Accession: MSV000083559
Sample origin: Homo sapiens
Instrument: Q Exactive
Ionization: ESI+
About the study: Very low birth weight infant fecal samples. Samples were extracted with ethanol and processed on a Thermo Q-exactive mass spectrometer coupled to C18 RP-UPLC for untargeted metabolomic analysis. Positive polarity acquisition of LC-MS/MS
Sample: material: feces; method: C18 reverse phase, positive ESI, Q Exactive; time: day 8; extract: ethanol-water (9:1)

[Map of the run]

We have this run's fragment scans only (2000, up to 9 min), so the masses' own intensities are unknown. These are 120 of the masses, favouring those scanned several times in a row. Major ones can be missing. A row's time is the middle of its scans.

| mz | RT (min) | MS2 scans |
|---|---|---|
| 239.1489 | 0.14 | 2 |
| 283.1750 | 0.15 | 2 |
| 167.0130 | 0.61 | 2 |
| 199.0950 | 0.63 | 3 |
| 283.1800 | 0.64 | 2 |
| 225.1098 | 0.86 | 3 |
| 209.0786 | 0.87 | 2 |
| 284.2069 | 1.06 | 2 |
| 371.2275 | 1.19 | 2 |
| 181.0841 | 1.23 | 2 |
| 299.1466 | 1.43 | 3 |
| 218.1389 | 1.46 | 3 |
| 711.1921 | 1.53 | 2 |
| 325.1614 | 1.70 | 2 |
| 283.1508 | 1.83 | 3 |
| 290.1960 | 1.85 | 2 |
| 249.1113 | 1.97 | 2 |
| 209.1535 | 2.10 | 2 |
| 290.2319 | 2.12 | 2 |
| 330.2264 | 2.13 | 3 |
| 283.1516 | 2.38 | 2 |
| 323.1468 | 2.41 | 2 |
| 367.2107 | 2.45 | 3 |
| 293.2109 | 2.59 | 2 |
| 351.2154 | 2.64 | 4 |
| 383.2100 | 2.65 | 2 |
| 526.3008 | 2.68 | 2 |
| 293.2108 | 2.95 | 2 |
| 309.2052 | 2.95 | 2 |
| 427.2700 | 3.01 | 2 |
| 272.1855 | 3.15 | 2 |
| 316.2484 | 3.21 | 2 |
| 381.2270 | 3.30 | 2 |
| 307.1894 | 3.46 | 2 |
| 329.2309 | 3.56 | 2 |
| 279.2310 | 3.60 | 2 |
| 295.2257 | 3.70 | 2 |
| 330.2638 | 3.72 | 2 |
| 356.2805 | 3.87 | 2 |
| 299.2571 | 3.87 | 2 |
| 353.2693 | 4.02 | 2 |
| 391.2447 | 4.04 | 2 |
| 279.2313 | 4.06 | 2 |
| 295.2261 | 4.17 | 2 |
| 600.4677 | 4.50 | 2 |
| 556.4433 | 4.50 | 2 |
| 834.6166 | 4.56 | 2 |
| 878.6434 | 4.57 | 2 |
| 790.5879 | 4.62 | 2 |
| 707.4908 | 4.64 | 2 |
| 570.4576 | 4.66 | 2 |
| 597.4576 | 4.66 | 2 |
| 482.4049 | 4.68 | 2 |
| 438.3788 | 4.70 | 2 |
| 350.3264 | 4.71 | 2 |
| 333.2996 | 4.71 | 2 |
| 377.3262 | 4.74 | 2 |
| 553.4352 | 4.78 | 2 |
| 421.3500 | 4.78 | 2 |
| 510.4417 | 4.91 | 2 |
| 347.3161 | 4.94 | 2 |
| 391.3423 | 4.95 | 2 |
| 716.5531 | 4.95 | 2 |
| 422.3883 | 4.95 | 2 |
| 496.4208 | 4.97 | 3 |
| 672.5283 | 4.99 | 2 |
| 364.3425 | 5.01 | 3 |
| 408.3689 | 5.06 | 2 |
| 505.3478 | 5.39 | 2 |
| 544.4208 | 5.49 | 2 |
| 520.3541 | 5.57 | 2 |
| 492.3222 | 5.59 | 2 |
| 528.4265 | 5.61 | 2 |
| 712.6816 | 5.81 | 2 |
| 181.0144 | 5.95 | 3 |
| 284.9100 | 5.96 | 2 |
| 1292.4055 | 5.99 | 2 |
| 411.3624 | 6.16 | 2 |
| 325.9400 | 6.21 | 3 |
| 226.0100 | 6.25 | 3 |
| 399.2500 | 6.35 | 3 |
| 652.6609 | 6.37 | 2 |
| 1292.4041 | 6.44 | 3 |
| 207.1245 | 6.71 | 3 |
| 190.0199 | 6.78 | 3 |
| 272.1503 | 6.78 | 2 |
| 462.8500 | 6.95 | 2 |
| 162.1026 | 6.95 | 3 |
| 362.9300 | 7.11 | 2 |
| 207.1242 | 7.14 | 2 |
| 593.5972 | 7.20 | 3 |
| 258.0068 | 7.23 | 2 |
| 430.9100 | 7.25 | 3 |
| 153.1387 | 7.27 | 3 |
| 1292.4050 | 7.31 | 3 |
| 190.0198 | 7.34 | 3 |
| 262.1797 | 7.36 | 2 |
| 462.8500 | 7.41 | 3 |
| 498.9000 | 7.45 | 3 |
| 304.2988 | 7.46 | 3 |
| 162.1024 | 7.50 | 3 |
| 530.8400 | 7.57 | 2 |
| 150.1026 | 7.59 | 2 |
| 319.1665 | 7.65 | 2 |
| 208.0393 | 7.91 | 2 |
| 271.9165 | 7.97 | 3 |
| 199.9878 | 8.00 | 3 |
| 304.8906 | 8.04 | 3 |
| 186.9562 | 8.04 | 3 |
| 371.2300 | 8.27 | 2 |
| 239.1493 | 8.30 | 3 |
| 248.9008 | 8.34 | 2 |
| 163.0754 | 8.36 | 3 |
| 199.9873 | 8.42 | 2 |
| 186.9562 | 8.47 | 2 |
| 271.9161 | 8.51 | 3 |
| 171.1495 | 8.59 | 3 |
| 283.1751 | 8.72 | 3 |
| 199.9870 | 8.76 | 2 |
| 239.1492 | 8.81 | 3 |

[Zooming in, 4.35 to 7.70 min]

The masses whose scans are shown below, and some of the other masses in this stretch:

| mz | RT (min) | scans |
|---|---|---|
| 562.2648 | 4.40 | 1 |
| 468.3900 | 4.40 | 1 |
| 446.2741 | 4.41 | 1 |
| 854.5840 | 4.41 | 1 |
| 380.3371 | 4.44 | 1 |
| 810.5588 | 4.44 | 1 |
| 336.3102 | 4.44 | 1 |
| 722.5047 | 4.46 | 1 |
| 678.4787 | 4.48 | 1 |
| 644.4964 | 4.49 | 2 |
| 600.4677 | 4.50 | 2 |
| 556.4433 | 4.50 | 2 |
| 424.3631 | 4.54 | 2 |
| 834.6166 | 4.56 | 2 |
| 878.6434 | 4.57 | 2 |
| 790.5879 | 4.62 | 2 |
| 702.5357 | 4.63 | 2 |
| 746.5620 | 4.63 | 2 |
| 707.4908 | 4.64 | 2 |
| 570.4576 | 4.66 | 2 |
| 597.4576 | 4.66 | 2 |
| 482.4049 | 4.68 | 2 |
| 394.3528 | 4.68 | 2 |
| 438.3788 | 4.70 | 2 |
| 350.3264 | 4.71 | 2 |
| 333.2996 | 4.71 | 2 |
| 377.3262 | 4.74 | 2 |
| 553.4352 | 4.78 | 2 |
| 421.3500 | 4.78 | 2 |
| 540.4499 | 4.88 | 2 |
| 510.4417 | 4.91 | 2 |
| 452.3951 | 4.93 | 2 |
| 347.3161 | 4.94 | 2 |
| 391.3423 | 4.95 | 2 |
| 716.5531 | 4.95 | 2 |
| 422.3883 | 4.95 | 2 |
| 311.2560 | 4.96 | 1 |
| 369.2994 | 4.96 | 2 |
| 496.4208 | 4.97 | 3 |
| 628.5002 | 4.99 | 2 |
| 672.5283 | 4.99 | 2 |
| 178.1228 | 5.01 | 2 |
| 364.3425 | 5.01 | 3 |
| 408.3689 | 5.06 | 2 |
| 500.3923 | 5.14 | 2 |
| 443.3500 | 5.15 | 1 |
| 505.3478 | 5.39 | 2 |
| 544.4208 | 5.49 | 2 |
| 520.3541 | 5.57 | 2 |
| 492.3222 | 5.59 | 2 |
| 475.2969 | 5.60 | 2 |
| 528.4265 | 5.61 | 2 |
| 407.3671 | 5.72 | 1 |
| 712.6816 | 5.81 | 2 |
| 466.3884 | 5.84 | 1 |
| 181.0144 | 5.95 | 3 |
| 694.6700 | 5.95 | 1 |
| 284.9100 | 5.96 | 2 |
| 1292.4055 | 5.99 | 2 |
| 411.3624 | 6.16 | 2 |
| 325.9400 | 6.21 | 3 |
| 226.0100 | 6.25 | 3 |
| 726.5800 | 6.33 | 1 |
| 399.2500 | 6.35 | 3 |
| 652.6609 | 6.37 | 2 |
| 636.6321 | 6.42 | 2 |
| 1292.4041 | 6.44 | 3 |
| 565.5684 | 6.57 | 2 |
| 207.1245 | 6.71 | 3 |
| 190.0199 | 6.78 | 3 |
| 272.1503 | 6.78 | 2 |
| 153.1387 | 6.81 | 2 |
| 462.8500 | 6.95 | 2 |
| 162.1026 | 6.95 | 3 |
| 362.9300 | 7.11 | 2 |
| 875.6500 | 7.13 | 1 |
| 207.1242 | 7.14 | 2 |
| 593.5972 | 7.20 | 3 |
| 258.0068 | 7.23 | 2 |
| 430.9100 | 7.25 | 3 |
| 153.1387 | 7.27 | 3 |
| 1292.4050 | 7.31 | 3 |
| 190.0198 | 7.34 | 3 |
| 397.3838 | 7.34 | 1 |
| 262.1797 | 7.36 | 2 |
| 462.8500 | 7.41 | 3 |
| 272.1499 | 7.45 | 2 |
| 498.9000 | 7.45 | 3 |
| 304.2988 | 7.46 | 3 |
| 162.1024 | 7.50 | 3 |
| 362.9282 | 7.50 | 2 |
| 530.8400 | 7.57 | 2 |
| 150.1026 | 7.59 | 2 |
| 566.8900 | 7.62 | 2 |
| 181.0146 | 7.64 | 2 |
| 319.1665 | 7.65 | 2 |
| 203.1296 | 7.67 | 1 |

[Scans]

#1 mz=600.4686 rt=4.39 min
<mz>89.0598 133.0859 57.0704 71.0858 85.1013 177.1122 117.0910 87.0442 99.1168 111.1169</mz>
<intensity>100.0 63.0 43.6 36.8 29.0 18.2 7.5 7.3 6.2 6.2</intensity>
Polidocanol, C30H62O10, [M+NH4]+, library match (level 2). SMILES C(CCCCC)CCCCCCOCCOCCOCCOCCOCCOCCOCCOCCOCCO Chain, branch and double-bond positions are not determined. Class: Organooxygen compounds.
Peaks:
- 177.1122 C8H17O4+
- 133.0859 C6H13O3+
- 117.0910 C6H13O2+
- 111.1169 C8H15+
- 99.1168 C7H15+
- 89.0598 C4H9O2+
- 87.0442 C4H7O2+
- 85.1013 C6H13+
- 71.0858 C5H11+
- 57.0704 C4H9+

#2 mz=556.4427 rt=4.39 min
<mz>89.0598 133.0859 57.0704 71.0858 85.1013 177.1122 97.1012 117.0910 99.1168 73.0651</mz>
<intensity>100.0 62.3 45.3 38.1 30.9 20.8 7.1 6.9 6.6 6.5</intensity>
Likely Octaethylene glycol monododecyl ether, CCCCCCCCCCCCOCCOCCOCCOCCOCCOCCOCCOCCO or a close isomer (C28H58O9, [M+NH4]+). Confidence 0.73.
Peaks:
- 177.1122 C8H17O4+
- 133.0859 C6H13O3+
- 117.0910 C6H13O2+
- 99.1168 C7H15+
- 97.1012 C7H13+
- 89.0598 C4H9O2+
- 85.1013 C6H13+
- 73.0651 C4H9O+
- 71.0858 C5H11+
- 57.0704 C4H9+

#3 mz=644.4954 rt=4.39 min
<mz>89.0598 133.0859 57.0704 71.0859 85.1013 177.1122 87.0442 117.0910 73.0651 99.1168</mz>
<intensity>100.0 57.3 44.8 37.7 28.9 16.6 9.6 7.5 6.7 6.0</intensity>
Tentatively CCCCCCCCCCCCOCCOCCOCCOCCOCCOCCOCCOCCOCCOCCO or a related isomer (C32H66O11, [M+NH4]+). Confidence 0.54. Class: Organooxygen compounds.
Peaks:
- 177.1122 C8H17O4+
- 133.0859 C6H13O3+
- 117.0910 C6H13O2+
- 99.1168 C7H15+
- 89.0598 C4H9O2+
- 87.0442 C4H7O2+
- 85.1013 C6H13+
- 73.0651 C4H9O+
- 71.0859 C5H11+
- 57.0704 C4H9+

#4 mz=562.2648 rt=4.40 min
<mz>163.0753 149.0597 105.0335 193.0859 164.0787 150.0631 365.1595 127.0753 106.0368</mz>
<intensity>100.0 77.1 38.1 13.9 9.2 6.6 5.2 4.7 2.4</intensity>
C29H40NO10+; most likely C29H36O10 as [M+NH4]+. No structure assigned. Confidence 0.90. Class: Benzene and substituted derivatives.
Peaks:
- 365.1595 C19H25O7+ (C10H15NO3 lost)
- 193.0859 C11H13O3+
- 163.0753 C10H11O2+
- 149.0597 C9H9O2+
- 127.0753 C7H11O2+
- 105.0335 C7H5O+

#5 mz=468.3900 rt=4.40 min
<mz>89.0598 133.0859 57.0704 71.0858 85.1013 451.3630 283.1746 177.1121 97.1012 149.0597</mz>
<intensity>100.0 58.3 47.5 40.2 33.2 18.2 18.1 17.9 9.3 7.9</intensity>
Tentatively Hexaethylene glycol monododecyl ether, CCCCCCCCCCCCOCCOCCOCCOCCOCCOCCO or a related isomer (C24H50O7, [M+NH4]+). Confidence 0.57. Class: Organooxygen compounds.
Peaks:
- 451.3630 C24H51O7+ (NH3 lost)
- 283.1746 C12H27O7+ (C12H27N lost)
- 149.0597 C9H9O2+
- 97.1012 C7H13+
- 85.1013 C6H13+
- 71.0858 C5H11+
- 57.0704 C4H9+

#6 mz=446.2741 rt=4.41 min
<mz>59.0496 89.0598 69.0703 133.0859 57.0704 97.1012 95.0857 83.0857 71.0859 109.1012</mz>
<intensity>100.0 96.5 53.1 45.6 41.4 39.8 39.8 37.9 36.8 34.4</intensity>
Tentative composition C22H40NO8+. Confidence 0.68.
Peaks:
- 133.0859 C6H13O3+
- 109.1012 C8H13+
- 97.1012 C7H13+
- 95.0857 C7H11+
- 89.0598 C4H9O2+
- 83.0857 C6H11+
- 71.0859 C5H11+
- 69.0703 C5H9+
- 59.0496 C3H7O+
- 57.0704 C4H9+

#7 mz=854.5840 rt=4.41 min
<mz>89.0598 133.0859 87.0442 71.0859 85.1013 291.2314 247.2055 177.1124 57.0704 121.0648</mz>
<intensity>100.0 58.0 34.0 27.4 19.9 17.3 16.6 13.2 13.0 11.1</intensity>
Tentatively CCCCCCCCCc1ccc(OCCOCCOCCOCCOCCOCCOCCOCCOCCOCCOCCOCCOCCOCCO)cc1 or a related isomer (C43H80O15, [M+NH4]+). Confidence 0.52. Class: Phenol ethers.
Peaks:
- 291.2314 C19H31O2+
- 247.2055 C17H27O+
- 177.1124 C8H17O4+
- 133.0859 C6H13O3+
- 121.0648 C8H9O+
- 89.0598 C4H9O2+
- 87.0442 C4H7O2+
- 85.1013 C6H13+
- 71.0859 C5H11+
- 57.0704 C4H9+
Structure candidates for C43H80O15 [M+NH4]+, most likely first:
- CCCCCCCCCc1ccc(OCCOCCOCCOCCOCCOCCOCCOCCOCCOCCOCCOCCOCCOCCO)cc1 (0.33)
- CCC(C)CCC(CC)c1ccc(OCCOCCOCCOCCOCCOCCOCCOCCOCCOCCOCCOCCOCCOCCO)cc1 (0.06)
- CCCCCCC(C)(C)c1ccc(OCCOCCOCCOCCOCCOCCOCCOCCOCCOCCOCCOCCOCCOCCO)cc1 (0.04)
- other (0.57)

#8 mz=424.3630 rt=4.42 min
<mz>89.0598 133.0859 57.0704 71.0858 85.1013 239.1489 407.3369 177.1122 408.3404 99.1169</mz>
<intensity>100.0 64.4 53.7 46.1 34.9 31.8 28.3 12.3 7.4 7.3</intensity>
Tentatively Laureth-5, CCCCCCCCCCCCOCCOCCOCCOCCOCCO or a related isomer (C22H46O6, [M+NH4]+). Confidence 0.69.
Peaks:
- 407.3369 C22H47O6+ (NH3 lost)
- 239.1489 C10H23O6+ (C12H27N lost)
- 99.1169 C7H15+
- 85.1013 C6H13+
- 71.0858 C5H11+
- 57.0704 C4H9+

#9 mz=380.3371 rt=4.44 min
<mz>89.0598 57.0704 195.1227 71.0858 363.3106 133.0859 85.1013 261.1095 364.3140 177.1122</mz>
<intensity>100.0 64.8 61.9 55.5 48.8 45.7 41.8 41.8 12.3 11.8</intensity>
Likely 3,6,9,12-Tetraoxatetracosan-1-ol, CCCCCCCCCCCCOCCOCCOCCOCCO or a close isomer (C20H42O5, [M+NH4]+). Confidence 0.78. Class: Organooxygen compounds.
Peaks:
- 363.3106 C20H43O5+ (NH3 lost)
- 195.1227 C8H19O5+ (C12H27N lost)
- 85.1013 C6H13+
- 71.0858 C5H11+
- 57.0704 C4H9+

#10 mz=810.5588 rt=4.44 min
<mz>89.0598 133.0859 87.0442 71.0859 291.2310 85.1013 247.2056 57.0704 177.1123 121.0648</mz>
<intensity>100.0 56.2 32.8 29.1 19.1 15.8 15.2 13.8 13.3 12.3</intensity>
Tentatively CCCCCCCCCc1ccc(OCCOCCOCCOCCOCCOCCOCCOCCOCCOCCOCCOCCOCCO)cc1 or a related isomer (C41H76O14, [M+NH4]+). Confidence 0.52.
Peaks:
- 291.2310 C19H31O2+
- 247.2056 C17H27O+
- 177.1123 C8H17O4+
- 133.0859 C6H13O3+
- 121.0648 C8H9O+
- 89.0598 C4H9O2+
- 87.0442 C4H7O2+
- 85.1013 C6H13+
- 71.0859 C5H11+
- 57.0704 C4H9+
Structure candidates for C41H76O14 [M+NH4]+, most likely first:
- CCCCCCCCCc1ccc(OCCOCCOCCOCCOCCOCCOCCOCCOCCOCCOCCOCCOCCO)cc1 (0.23)
- CCCCCCC(C)(C)c1ccc(OCCOCCOCCOCCOCCOCCOCCOCCOCCOCCOCCOCCOCCO)cc1 (0.05)
- CCC(C)CCC(CC)c1ccc(OCCOCCOCCOCCOCCOCCOCCOCCOCCOCCOCCOCCOCCO)cc1 (0.05)
- CCCCCC(C)(CC)c1ccc(OCCOCCOCCOCCOCCOCCOCCOCCOCCOCCOCCOCCOCCO)cc1 (0.03)
- other (0.64)

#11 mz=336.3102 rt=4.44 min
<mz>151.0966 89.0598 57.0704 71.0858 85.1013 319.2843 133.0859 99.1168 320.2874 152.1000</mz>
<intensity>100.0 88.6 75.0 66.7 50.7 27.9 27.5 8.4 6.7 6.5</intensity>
Likely Triethylene Glycol Monododecyl Ether, CCCCCCCCCCCCOCCOCCOCCO or a close isomer (C18H38O4, [M+NH4]+). Confidence 0.79. Class: Organooxygen compounds.
Peaks:
- 319.2843 C18H39O4+ (NH3 lost)
- 151.0966 C6H15O4+ (C12H27N lost)
- 99.1168 C7H15+
- 85.1013 C6H13+
- 71.0858 C5H11+
- 57.0704 C4H9+

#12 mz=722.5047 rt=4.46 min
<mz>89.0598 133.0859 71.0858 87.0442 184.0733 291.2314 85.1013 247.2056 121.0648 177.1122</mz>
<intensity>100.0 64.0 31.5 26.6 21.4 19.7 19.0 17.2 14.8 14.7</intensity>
Tentatively CCCCCCCCCc1ccc(OCCOCCOCCOCCOCCOCCOCCOCCOCCOCCOCCO)cc1 or a related isomer (C37H68O12, [M+NH4]+). Confidence 0.52. Class: Phenol ethers.
Peaks:
- 291.2314 C19H31O2+
- 247.2056 C17H27O+
- 177.1122 C8H17O4+
- 133.0859 C6H13O3+
- 121.0648 C8H9O+
- 89.0598 C4H9O2+
- 87.0442 C4H7O2+
- 85.1013 C6H13+
- 71.0858 C5H11+
Structure candidates for C37H68O12 [M+NH4]+, most likely first:
- CCCCCCCCCc1ccc(OCCOCCOCCOCCOCCOCCOCCOCCOCCOCCOCCO)cc1 (0.37)
- CCCCCCC(C)(C)c1ccc(OCCOCCOCCOCCOCCOCCOCCOCCOCCOCCOCCO)cc1 (0.11)
- CCC(C)CCC(CC)c1ccc(OCCOCCOCCOCCOCCOCCOCCOCCOCCOCCOCCO)cc1 (0.06)
- other (0.46)

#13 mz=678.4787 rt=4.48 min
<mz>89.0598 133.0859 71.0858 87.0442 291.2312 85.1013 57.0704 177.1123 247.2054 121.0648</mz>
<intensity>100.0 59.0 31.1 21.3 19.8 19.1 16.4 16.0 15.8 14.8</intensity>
Tentatively CCCCCCCCCc1ccc(OCCOCCOCCOCCOCCOCCOCCOCCOCCOCCO)cc1 or a related isomer (C35H64O11, [M+NH4]+). Confidence 0.52.
Peaks:
- 291.2312 C19H31O2+
- 247.2054 C17H27O+
- 177.1123 C8H17O4+
- 133.0859 C6H13O3+
- 121.0648 C8H9O+
- 89.0598 C4H9O2+
- 87.0442 C4H7O2+
- 85.1013 C6H13+
- 71.0858 C5H11+
- 57.0704 C4H9+
Structure candidates for C35H64O11 [M+NH4]+, most likely first:
- CCCCCCCCCc1ccc(OCCOCCOCCOCCOCCOCCOCCOCCOCCOCCO)cc1 (0.17)
- CCCCCCC(C)(C)c1ccc(OCCOCCOCCOCCOCCOCCOCCOCCOCCOCCO)cc1 (0.14)
- CC(C)CC(C)CC(C)c1ccc(OCCOCCOCCOCCOCCOCCOCCOCCOCCOCCO)cc1 (0.06)
- other (0.63)

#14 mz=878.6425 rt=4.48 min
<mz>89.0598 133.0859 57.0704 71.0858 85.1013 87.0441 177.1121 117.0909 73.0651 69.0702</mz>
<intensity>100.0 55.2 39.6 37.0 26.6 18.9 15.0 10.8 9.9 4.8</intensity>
Tentatively CCCCCCCCCCCCCOCCOCCOCCOCCOCCOCCOCCOCCOCCOCCOCCOCCOCCOCCOCCO or a related isomer (C43H88O16, [M+NH4]+). Confidence 0.51. Class: Organooxygen compounds.
Peaks:
- 177.1121 C8H17O4+
- 133.0859 C6H13O3+
- 117.0909 C6H13O2+
- 89.0598 C4H9O2+
- 87.0441 C4H7O2+
- 85.1013 C6H13+
- 73.0651 C4H9O+
- 71.0858 C5H11+
- 69.0702 C5H9+
- 57.0704 C4H9+
Structure candidates for C43H88O16 [M+NH4]+, most likely first:
- CCCCCCCCCCCCCOCCOCCOCCOCCOCCOCCOCCOCCOCCOCCOCCOCCOCCOCCOCCO (0.28)
- CC(C)CCCCCCCCCCOCCOCCOCCOCCOCCOCCOCCOCCOCCOCCOCCOCCOCCOCCOCCO (0.07)
- other (0.65)

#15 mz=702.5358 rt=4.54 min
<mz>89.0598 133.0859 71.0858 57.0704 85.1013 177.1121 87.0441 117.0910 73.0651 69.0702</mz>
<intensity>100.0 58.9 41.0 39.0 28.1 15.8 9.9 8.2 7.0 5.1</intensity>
C35H76NO12+; most likely C35H72O12 as [M+NH4]+. No structure assigned. Confidence 0.96. Class: Organooxygen compounds.
Peaks:
- 177.1121 C8H17O4+
- 133.0859 C6H13O3+
- 117.0910 C6H13O2+
- 89.0598 C4H9O2+
- 87.0441 C4H7O2+
- 85.1013 C6H13+
- 73.0651 C4H9O+
- 71.0858 C5H11+
- 69.0702 C5H9+
- 57.0704 C4H9+

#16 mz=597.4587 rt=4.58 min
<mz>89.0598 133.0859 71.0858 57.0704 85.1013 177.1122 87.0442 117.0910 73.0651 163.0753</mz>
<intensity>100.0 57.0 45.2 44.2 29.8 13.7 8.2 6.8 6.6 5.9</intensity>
C31H65O10+; most likely C31H64O10 as [M+H]+. No structure assigned. Confidence 0.99. Class: Organooxygen compounds.
Peaks:
- 177.1122 C8H17O4+
- 163.0753 C10H11O2+
- 133.0859 C6H13O3+
- 117.0910 C6H13O2+
- 89.0598 C4H9O2+
- 87.0442 C4H7O2+
- 85.1013 C6H13+
- 73.0651 C4H9O+
- 71.0858 C5H11+
- 57.0704 C4H9+
Structure candidates for C31H64O10 [M+H]+, most likely first:
- CCCCCCCCCCCCCOCCOCCOCCOCCOCCOCCOCCOCCOCCO (0.29)
- CC(C)CCCCCCCCCCOCCOCCOCCOCCOCCOCCOCCOCCOCCO (0.06)
- CCCCCCCCCCC(C)COCCOCCOCCOCCOCCOCCOCCOCCOCCO (0.03)
- other (0.62)

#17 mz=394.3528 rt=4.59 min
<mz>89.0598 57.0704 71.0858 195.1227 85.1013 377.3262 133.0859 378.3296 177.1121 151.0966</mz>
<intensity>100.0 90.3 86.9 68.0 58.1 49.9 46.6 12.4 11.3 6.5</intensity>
C21H48NO5+; most likely C21H44O5 as [M+NH4]+. No structure assigned. Confidence 0.99.
Peaks:
- 377.3262 C21H45O5+ (NH3 lost)
- 195.1227 C8H19O5+ (C13H29N lost)
- 151.0966 C6H15O4+
- 85.1013 C6H13+
- 71.0858 C5H11+
- 57.0704 C4H9+

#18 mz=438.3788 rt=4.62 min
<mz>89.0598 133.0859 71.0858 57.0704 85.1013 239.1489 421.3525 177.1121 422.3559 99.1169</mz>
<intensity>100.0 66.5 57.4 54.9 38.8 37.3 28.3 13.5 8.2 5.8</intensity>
C23H52NO6+; most likely C23H48O6 as [M+NH4]+. No structure assigned. Confidence 0.99. Class: Organooxygen compounds.
Peaks:
- 421.3525 C23H49O6+ (NH3 lost)
- 239.1489 C10H23O6+ (C13H29N lost)
- 99.1169 C7H15+
- 85.1013 C6H13+
- 71.0858 C5H11+
- 57.0704 C4H9+

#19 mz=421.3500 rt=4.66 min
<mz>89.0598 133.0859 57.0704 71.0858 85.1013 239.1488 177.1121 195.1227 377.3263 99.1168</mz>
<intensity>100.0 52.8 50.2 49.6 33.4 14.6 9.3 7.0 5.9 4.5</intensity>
Comes out with scan 18, and the two masses fit one molecule, C23H48O6, as [M+NH4]+ there and [M+H]+ here. So this ion is probably C23H49O6+.
Peaks:
- 239.1488 C10H23O6+ (C13H26 lost)
- 195.1227 C8H19O5+
- 99.1168 C7H15+
- 85.1013 C6H13+
- 71.0858 C5H11+
- 57.0704 C4H9+

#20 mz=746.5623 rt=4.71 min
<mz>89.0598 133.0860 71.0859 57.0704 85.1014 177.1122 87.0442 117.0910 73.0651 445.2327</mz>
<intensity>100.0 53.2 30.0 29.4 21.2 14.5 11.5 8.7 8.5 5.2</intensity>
C37H80NO13+; most likely C37H76O13 as [M+NH4]+. No structure assigned. Confidence 0.98. Class: Organooxygen compounds.
Peaks:
- 177.1122 C8H17O4+
- 133.0860 C6H13O3+
- 117.0910 C6H13O2+
- 89.0598 C4H9O2+
- 87.0442 C4H7O2+
- 85.1014 C6H13+
- 73.0651 C4H9O+
- 71.0859 C5H11+
- 57.0704 C4H9+

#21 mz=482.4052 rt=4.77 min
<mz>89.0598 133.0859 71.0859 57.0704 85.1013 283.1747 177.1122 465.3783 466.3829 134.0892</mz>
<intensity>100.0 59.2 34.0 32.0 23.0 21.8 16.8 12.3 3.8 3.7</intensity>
C25H56NO7+; most likely C25H52O7 as [M+NH4]+. No structure assigned. Confidence 1.00. Class: Organooxygen compounds.
Peaks:
- 465.3783 C25H53O7+ (NH3 lost)
- 283.1747 C12H27O7+ (C13H29N lost)
- 85.1013 C6H13+
- 71.0859 C5H11+
- 57.0704 C4H9+

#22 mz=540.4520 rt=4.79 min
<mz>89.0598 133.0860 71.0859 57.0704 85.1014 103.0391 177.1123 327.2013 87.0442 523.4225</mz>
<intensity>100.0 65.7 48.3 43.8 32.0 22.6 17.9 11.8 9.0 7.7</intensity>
C28H62NO8+; most likely C28H58O8 as [M+NH4]+. No structure assigned. Confidence 0.99. Class: Organooxygen compounds.
Peaks:
- 523.4225 C28H59O8+ (NH3 lost)
- 327.2013 C14H31O8+
- 103.0391 C4H7O3+
- 87.0442 C4H7O2+
- 85.1014 C6H13+
- 71.0859 C5H11+
- 57.0704 C4H9+
Structure candidates for C28H58O8 [M+NH4]+, most likely first:
- CCCCCCCCCCCCCCOCCOCCOCCOCCOCCOCCOCCO (0.48)
- other (0.52)

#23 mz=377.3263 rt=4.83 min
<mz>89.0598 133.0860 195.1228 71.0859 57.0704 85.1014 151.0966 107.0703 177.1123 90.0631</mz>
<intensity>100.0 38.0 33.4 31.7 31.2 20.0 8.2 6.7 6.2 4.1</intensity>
This mass peaks at the same time as that of scan 17, and the two masses fit one molecule, C21H44O5, as [M+NH4]+ there and [M+H]+ here. Tentatively 2-[2-[2-(2-tridecoxyethoxy)ethoxy]ethoxy]ethanol, CCCCCCCCCCCCCOCCOCCOCCOCCO or a related isomer (C21H44O5, [M+H]+). Confidence 0.58.
Peaks:
- 195.1228 C8H19O5+ (C13H26 lost)
- 151.0966 C6H15O4+
- 107.0703 C4H11O3+
- 85.1014 C6H13+
- 71.0859 C5H11+
- 57.0704 C4H9+

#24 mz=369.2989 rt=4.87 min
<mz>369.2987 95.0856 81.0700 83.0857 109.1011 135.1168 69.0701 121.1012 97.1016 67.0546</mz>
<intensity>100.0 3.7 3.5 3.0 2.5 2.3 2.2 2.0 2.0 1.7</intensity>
Ion formula C22H41O4+; adduct and structure open. Confidence 1.00.
Peaks:
- 369.2987 precursor
- 135.1168 C10H15+
- 121.1012 C9H13+
- 109.1011 C8H13+
- 97.1016 C7H13+
- 95.0856 C7H11+
- 83.0857 C6H11+
- 81.0700 C6H9+
- 69.0701 C5H9+
- 67.0546 C5H7+

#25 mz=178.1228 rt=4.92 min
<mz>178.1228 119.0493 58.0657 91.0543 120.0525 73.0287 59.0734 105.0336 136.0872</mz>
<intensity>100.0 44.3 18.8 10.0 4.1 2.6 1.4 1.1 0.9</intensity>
Ion formula C11H16NO+; adduct and structure open. Confidence 1.00. Class: Benzene and substituted derivatives.
Peaks:
- 178.1228 precursor
- 119.0493 C8H7O+ (C3H9N lost)
- 91.0543 C7H7+ (C4H9NO lost)
- 58.0657 C3H8N+ (C8H8O lost)
Structure candidates for C11H16NO [M]+, most likely first:
- (3-formylphenyl)methyl-trimethylazanium, C[N+](C)(C)Cc1cccc(C=O)c1 (0.34)
- (2-formylphenyl)methyl-trimethylazanium, C[N+](C)(C)Cc1ccccc1C=O (0.27)
- trimethyl(phenacyl)azanium, C[N+](C)(C)CC(=O)c1ccccc1 (0.16)
- (4-formylphenyl)methyl-trimethylazanium, C[N+](C)(C)Cc1ccc(C=O)cc1 (0.04)
- other (0.19)

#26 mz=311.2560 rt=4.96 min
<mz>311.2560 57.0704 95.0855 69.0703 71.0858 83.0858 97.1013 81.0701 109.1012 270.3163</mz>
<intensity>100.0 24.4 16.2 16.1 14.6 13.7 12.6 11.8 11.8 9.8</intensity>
Ion formula C19H35O3+; adduct and structure open. Confidence 1.00.
Peaks:
- 311.2560 precursor
- 109.1012 C8H13+
- 97.1013 C7H13+
- 95.0855 C7H11+
- 83.0858 C6H11+
- 81.0701 C6H9+
- 71.0858 C5H11+
- 69.0703 C5H9+
- 57.0704 C4H9+

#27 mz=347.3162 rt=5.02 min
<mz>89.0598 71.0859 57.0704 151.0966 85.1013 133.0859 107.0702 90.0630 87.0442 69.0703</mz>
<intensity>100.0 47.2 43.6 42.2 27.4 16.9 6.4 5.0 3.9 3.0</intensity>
Likely 2-[2-(2-tetradecoxyethoxy)ethoxy]ethanol, CCCCCCCCCCCCCCOCCOCCOCCO or a close isomer (C20H42O4, [M+H]+). Confidence 0.71. Class: Organooxygen compounds.
Peaks:
- 151.0966 C6H15O4+ (C14H28 lost)
- 107.0702 C4H11O3+
- 85.1013 C6H13+
- 71.0859 C5H11+
- 57.0704 C4H9+

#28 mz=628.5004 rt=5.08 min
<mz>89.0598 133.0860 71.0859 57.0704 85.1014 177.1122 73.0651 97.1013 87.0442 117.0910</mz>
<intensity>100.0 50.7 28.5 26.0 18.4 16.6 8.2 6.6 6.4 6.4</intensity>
Level 3: related to the [M+NH4]+ ion of Polidocanol, CCCCCCCCCCCCOCCOCCOCCOCCOCCOCCOCCOCCOCCO, with +C2H4 (+28.0313 Da). Formula C32H66O10, [M+NH4]+. Likely change: C2H4 more (chain two carbons longer, or two methyls). The link is tentative.
Peaks:
- 177.1122 C8H17O4+
- 133.0860 C6H13O3+
- 117.0910 C6H13O2+
- 97.1013 C7H13+
- 89.0598 C4H9O2+
- 87.0442 C4H7O2+
- 85.1014 C6H13+
- 73.0651 C4H9O+
- 71.0859 C5H11+
- 57.0704 C4H9+

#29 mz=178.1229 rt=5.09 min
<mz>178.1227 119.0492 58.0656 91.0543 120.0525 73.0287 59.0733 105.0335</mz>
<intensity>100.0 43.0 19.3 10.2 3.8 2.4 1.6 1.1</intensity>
Ion formula C11H16NO+; adduct and structure open. Confidence 1.00.
Peaks:
- 178.1227 precursor
- 119.0492 C8H7O+ (C3H9N lost)
- 91.0543 C7H7+ (C4H9NO lost)
- 58.0656 C3H8N+ (C8H8O lost)
Structure candidates for C11H16NO [M]+, most likely first:
- (3-formylphenyl)methyl-trimethylazanium, C[N+](C)(C)Cc1cccc(C=O)c1 (0.34)
- (2-formylphenyl)methyl-trimethylazanium, C[N+](C)(C)Cc1ccccc1C=O (0.27)
- trimethyl(phenacyl)azanium, C[N+](C)(C)CC(=O)c1ccccc1 (0.16)
- (4-formylphenyl)methyl-trimethylazanium, C[N+](C)(C)Cc1ccc(C=O)cc1 (0.04)
- other (0.19)

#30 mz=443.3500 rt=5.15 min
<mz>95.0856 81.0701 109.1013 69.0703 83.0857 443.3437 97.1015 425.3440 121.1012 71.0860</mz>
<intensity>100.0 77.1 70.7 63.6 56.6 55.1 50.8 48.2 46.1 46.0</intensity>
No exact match. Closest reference: FA 22:1 ([M+H]+ 339.3258), shifted by +104.0262 (+C7H4O). Formula C29H46O3, [M+H]+. The formula is firmer than the structure.
Peaks:
- 425.3440 C29H45O2+ (H2O lost)
- 121.1012 C9H13+
- 109.1013 C8H13+
- 97.1015 C7H13+
- 95.0856 C7H11+
- 83.0857 C6H11+
- 81.0701 C6H9+
- 71.0860 C5H11+
- 69.0703 C5H9+

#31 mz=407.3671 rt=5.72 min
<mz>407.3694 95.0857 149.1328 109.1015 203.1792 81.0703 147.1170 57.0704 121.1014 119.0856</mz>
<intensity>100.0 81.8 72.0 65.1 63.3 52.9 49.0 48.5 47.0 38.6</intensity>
Ion formula C30H47+; adduct and structure open. Confidence 0.97.
Peaks:
- 407.3694 precursor
- 203.1792 C15H23+
- 149.1328 C11H17+
- 147.1170 C11H15+
- 121.1014 C9H13+
- 119.0856 C9H11+
- 109.1015 C8H13+
- 95.0857 C7H11+
- 81.0703 C6H9+
- 57.0704 C4H9+

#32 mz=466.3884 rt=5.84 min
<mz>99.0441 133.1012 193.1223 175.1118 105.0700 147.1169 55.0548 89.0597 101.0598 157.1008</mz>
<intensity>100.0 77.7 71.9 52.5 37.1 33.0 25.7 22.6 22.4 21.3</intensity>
C28H52NO4+; most likely C28H48O4 as [M+NH4]+. No structure assigned. Confidence 0.95.
Peaks:
- 193.1223 C12H17O2+
- 175.1118 C12H15O+
- 157.1008 C12H13+
- 147.1169 C11H15+
- 133.1012 C10H13+
- 105.0700 C8H9+
- 101.0598 C5H9O2+
- 99.0441 C5H7O2+
- 55.0548 C4H7+

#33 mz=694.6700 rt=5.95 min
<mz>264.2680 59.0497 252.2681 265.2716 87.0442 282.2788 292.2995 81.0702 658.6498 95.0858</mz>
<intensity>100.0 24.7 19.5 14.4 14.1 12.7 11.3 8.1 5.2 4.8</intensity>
Tentative composition C44H88NO4+. This ion alone may not settle the call. Confidence 0.82.
Peaks:
- 658.6498 C44H84NO2+ (2 H2O lost)
- 292.2995 C20H38N+
- 282.2788 C18H36NO+
- 264.2680 C18H34N+
- 252.2681 C17H34N+
- 95.0858 C7H11+
- 87.0442 C4H7O2+
- 81.0702 C6H9+
- 59.0497 C3H7O+

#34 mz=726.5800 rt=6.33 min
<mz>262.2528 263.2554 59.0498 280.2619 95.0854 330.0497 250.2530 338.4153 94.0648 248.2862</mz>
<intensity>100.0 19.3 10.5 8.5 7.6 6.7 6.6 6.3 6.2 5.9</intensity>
Low-mass fragments fit 95.0854 C7H11+, 94.0648 C6H8N+, 59.0498 C3H7O+.

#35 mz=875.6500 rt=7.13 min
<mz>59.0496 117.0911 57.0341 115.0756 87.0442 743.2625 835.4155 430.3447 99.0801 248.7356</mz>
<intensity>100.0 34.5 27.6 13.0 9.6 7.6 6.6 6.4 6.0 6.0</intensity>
Low-mass fragments fit 87.0442 C4H7O2+, 59.0496 C3H7O+, 57.0341 C3H5O+.

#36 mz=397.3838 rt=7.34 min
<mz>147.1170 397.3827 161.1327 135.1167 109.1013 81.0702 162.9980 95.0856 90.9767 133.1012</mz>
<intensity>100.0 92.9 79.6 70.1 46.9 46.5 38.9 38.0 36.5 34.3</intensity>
Ion formula C29H49+; adduct and structure open. Confidence 0.99. Class: Steroids and steroid derivatives.
Peaks:
- 397.3827 precursor
- 161.1327 C12H17+
- 147.1170 C11H15+
- 135.1167 C10H15+
- 133.1012 C10H13+
- 109.1013 C8H13+
- 95.0856 C7H11+
- 81.0702 C6H9+
Structure candidates for C29H52O2 [M+H-2H2O]+, most likely first:
- CCC(CCC(C)C1CCC2C3CCC4CC(O)CCC4(C)C3CC(O)C12C)C(C)C (0.06)
- Stigmastane-3,6-diol, CCC(CCC(C)C1CCC2C3CC(O)C4CC(O)CCC4(C)C3CCC12C)C(C)C (0.05)
- other (0.89)

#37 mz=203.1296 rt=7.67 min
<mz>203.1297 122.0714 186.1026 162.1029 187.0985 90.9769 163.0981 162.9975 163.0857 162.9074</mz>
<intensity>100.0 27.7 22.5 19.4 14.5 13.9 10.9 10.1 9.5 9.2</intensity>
Ion formula C11H15N4+; adduct and structure open. Confidence 0.93.
Peaks:
- 203.1297 precursor
- 187.0985 C10H11N4+ (CH4 lost)
- 186.1026 C11H12N3+ (NH3 lost)
- 163.0981 C8H11N4+ (C3H4 lost)
- 162.1029 C9H12N3+ (C2H3N lost)
- 122.0714 C6H8N3+ (C5H7N lost)

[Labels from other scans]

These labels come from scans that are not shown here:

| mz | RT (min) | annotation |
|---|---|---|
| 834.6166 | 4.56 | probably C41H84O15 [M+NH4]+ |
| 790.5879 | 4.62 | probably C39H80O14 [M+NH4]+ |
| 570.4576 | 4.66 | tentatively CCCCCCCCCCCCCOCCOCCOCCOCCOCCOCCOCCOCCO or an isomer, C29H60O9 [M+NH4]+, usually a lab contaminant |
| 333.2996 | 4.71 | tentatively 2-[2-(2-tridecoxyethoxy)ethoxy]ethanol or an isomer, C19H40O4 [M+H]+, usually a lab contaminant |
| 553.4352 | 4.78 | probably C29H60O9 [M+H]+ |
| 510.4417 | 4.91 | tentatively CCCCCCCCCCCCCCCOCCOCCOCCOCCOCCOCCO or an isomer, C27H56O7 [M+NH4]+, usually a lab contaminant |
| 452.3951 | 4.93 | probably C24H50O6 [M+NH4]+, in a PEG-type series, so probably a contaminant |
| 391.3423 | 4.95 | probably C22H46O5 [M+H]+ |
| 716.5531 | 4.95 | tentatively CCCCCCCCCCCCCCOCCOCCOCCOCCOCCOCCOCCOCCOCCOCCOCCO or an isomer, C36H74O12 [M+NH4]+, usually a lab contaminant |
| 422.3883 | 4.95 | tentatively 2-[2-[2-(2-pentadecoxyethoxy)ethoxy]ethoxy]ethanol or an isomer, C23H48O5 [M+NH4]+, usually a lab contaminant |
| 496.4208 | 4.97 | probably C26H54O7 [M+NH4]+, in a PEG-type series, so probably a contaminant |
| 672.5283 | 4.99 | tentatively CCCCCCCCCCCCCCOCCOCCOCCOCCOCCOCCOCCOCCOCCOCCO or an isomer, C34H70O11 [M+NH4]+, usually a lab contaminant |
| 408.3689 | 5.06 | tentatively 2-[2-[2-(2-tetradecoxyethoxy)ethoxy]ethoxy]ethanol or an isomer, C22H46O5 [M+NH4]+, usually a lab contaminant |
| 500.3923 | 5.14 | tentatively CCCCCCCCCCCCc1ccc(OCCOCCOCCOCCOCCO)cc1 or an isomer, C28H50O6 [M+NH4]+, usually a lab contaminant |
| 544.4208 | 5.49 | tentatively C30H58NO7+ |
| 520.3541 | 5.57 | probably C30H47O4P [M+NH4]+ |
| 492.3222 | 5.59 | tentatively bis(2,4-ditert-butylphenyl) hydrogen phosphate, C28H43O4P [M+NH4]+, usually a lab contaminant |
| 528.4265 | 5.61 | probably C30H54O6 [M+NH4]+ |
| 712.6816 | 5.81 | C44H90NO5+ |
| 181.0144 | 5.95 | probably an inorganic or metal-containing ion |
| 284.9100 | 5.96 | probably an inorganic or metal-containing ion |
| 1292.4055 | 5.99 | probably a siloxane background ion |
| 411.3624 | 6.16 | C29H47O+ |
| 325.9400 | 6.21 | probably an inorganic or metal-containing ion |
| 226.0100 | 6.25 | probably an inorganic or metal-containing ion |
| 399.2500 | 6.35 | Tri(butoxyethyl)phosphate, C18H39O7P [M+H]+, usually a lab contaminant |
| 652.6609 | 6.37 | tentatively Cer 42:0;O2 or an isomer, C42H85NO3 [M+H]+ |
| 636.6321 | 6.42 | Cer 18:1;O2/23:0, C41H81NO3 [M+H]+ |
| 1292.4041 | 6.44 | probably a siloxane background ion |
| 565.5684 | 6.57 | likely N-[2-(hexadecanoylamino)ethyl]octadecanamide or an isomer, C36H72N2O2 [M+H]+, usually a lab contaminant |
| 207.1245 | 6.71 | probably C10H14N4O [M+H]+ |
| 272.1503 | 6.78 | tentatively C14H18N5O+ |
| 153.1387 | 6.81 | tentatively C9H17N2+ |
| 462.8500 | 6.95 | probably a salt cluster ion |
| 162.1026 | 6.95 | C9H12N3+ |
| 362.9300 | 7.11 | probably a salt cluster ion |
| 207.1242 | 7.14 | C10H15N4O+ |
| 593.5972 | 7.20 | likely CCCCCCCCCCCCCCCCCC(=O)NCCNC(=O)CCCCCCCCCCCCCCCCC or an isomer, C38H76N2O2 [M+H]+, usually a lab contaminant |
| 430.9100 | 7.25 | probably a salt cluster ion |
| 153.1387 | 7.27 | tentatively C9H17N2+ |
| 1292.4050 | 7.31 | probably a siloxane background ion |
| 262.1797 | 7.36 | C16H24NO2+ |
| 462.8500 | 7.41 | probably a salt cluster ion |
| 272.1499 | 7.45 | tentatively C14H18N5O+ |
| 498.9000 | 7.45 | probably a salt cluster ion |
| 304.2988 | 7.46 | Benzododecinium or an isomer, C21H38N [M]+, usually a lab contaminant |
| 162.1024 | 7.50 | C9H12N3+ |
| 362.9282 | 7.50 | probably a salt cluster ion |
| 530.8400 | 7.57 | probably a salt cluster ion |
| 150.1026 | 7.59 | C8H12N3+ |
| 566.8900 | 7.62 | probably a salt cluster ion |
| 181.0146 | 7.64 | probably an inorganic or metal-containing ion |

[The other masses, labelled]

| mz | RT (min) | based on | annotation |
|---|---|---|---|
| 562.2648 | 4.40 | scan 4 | probably C29H36O10 [M+NH4]+ |
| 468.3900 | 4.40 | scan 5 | tentatively Hexaethylene glycol monododecyl ether or an isomer, C24H50O7 [M+NH4]+, usually a lab contaminant |
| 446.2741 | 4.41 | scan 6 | tentatively C22H40NO8+ |
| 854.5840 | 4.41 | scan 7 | tentatively CCCCCCCCCc1ccc(OCCOCCOCCOCCOCCOCCOCCOCCOCCOCCOCCOCCOCCOCCO)cc1 or an isomer, C43H80O15 [M+NH4]+, usually a lab contaminant |
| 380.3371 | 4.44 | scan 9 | likely 3,6,9,12-Tetraoxatetracosan-1-ol or an isomer, C20H42O5 [M+NH4]+, usually a lab contaminant |
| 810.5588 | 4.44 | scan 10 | tentatively CCCCCCCCCc1ccc(OCCOCCOCCOCCOCCOCCOCCOCCOCCOCCOCCOCCOCCO)cc1 or an isomer, C41H76O14 [M+NH4]+, usually a lab contaminant |
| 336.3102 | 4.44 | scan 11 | likely Triethylene Glycol Monododecyl Ether or an isomer, C18H38O4 [M+NH4]+, usually a lab contaminant |
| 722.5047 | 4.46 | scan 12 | tentatively CCCCCCCCCc1ccc(OCCOCCOCCOCCOCCOCCOCCOCCOCCOCCOCCO)cc1 or an isomer, C37H68O12 [M+NH4]+, usually a lab contaminant |
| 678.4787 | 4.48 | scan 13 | tentatively CCCCCCCCCc1ccc(OCCOCCOCCOCCOCCOCCOCCOCCOCCOCCO)cc1 or an isomer, C35H64O11 [M+NH4]+, usually a lab contaminant |
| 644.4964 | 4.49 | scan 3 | tentatively CCCCCCCCCCCCOCCOCCOCCOCCOCCOCCOCCOCCOCCOCCO or an isomer, C32H66O11 [M+NH4]+, usually a lab contaminant |
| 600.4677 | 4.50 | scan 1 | putatively Polidocanol or an isomer, C30H62O10 [M+NH4]+, usually a lab contaminant |
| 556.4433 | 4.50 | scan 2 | likely Octaethylene glycol monododecyl ether or an isomer, C28H58O9 [M+NH4]+, usually a lab contaminant |
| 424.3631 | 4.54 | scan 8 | tentatively Laureth-5 or an isomer, C22H46O6 [M+NH4]+, usually a lab contaminant |
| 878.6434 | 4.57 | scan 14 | tentatively CCCCCCCCCCCCCOCCOCCOCCOCCOCCOCCOCCOCCOCCOCCOCCOCCOCCOCCOCCO or an isomer, C43H88O16 [M+NH4]+, usually a lab contaminant |
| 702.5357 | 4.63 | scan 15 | probably C35H72O12 [M+NH4]+ |
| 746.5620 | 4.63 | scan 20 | probably C37H76O13 [M+NH4]+ |
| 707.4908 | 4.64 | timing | probably [M+Na]+ of the molecule that gives 702.5357 (C35H72O12) |
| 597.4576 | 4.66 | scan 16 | probably C31H64O10 [M+H]+ |
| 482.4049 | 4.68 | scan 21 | probably C25H52O7 [M+NH4]+, in a PEG-type series, so probably a contaminant |
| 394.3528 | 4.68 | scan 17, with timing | probably [M+NH4]+ of the molecule that gives 377.3262 (C21H44O5), usually a lab contaminant |
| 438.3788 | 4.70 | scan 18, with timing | probably [M+NH4]+ of the molecule that gives 421.3500 (C23H48O6) |
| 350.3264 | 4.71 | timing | probably [M+NH4]+ of the molecule that gives 333.2996 (tentatively 2-[2-(2-tridecoxyethoxy)ethoxy]ethanol or an isomer), usually a lab contaminant |
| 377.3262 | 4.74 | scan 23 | tentatively 2-[2-[2-(2-tridecoxyethoxy)ethoxy]ethoxy]ethanol or an isomer, C21H44O5 [M+H]+, usually a lab contaminant |
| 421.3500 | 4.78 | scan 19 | probably C23H48O6 [M+H]+ |
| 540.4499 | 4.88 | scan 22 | probably C28H58O8 [M+NH4]+, in a PEG-type series, so probably a contaminant |
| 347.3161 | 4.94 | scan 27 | likely 2-[2-(2-tetradecoxyethoxy)ethoxy]ethanol or an isomer, C20H42O4 [M+H]+, usually a lab contaminant |
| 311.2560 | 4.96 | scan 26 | C19H35O3+ |
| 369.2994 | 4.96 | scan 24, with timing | C22H41O4+, though it may just be [M+Na]+ of the molecule that gives 347.3161 (likely 2-[2-(2-tetradecoxyethoxy)ethoxy]ethanol or an isomer), usually a lab contaminant |
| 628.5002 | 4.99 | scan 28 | probably C32H66O10 [M+NH4]+, in a PEG-type series, so probably a contaminant |
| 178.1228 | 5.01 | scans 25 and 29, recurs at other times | C11H16NO+ (perhaps background, or a peak's tail) |
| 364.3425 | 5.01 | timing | probably [M+NH4]+ of the molecule that gives 347.3161 (likely 2-[2-(2-tetradecoxyethoxy)ethoxy]ethanol or an isomer), usually a lab contaminant |
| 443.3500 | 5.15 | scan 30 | probably C29H46O3 [M+H]+ |
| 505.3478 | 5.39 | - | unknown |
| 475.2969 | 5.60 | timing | probably [M+H]+ of the molecule that gives 492.3222 (C28H43O4P), usually a lab contaminant |
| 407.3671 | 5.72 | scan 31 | C30H47+ |
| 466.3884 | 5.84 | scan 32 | probably C28H48O4 [M+NH4]+ |
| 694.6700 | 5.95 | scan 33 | tentatively C44H88NO4+ |
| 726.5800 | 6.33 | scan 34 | unknown |
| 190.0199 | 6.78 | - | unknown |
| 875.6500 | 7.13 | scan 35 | unknown |
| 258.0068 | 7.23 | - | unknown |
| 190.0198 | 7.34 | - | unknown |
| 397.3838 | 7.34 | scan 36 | C29H49+ |
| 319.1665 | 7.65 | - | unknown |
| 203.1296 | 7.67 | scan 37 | C11H15N4+ |

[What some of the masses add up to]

- At 4.63 min, 2 masses probably come from one molecule, C35H72O12: 702.5357 [M+NH4]+ and 707.4908 [M+Na]+.
- At 4.71 min, 2 masses probably come from one molecule, tentatively 2-[2-(2-tridecoxyethoxy)ethoxy]ethanol or an isomer (C19H40O4), usually a lab contaminant: 333.2996 [M+H]+ and 350.3264 [M+NH4]+.
- At 4.74 min, 2 masses probably come from one molecule, tentatively 2-[2-[2-(2-tridecoxyethoxy)ethoxy]ethoxy]ethanol or an isomer (C21H44O5), usually a lab contaminant: 377.3262 [M+H]+ and 394.3528 [M+NH4]+.
- At 4.78 min, 2 masses probably come from one molecule, C23H48O6: 421.3500 [M+H]+ and 438.3788 [M+NH4]+.
- At 4.94 min, 2 masses probably come from one molecule, likely 2-[2-(2-tetradecoxyethoxy)ethoxy]ethanol or an isomer (C20H42O4), usually a lab contaminant: 347.3161 [M+H]+ and 364.3425 [M+NH4]+.
- At 5.59 min, 2 masses probably come from one molecule, tentatively bis(2,4-ditert-butylphenyl) hydrogen phosphate (C28H43O4P), usually a lab contaminant: 492.3222 [M+NH4]+ and 475.2969 [M+H]+.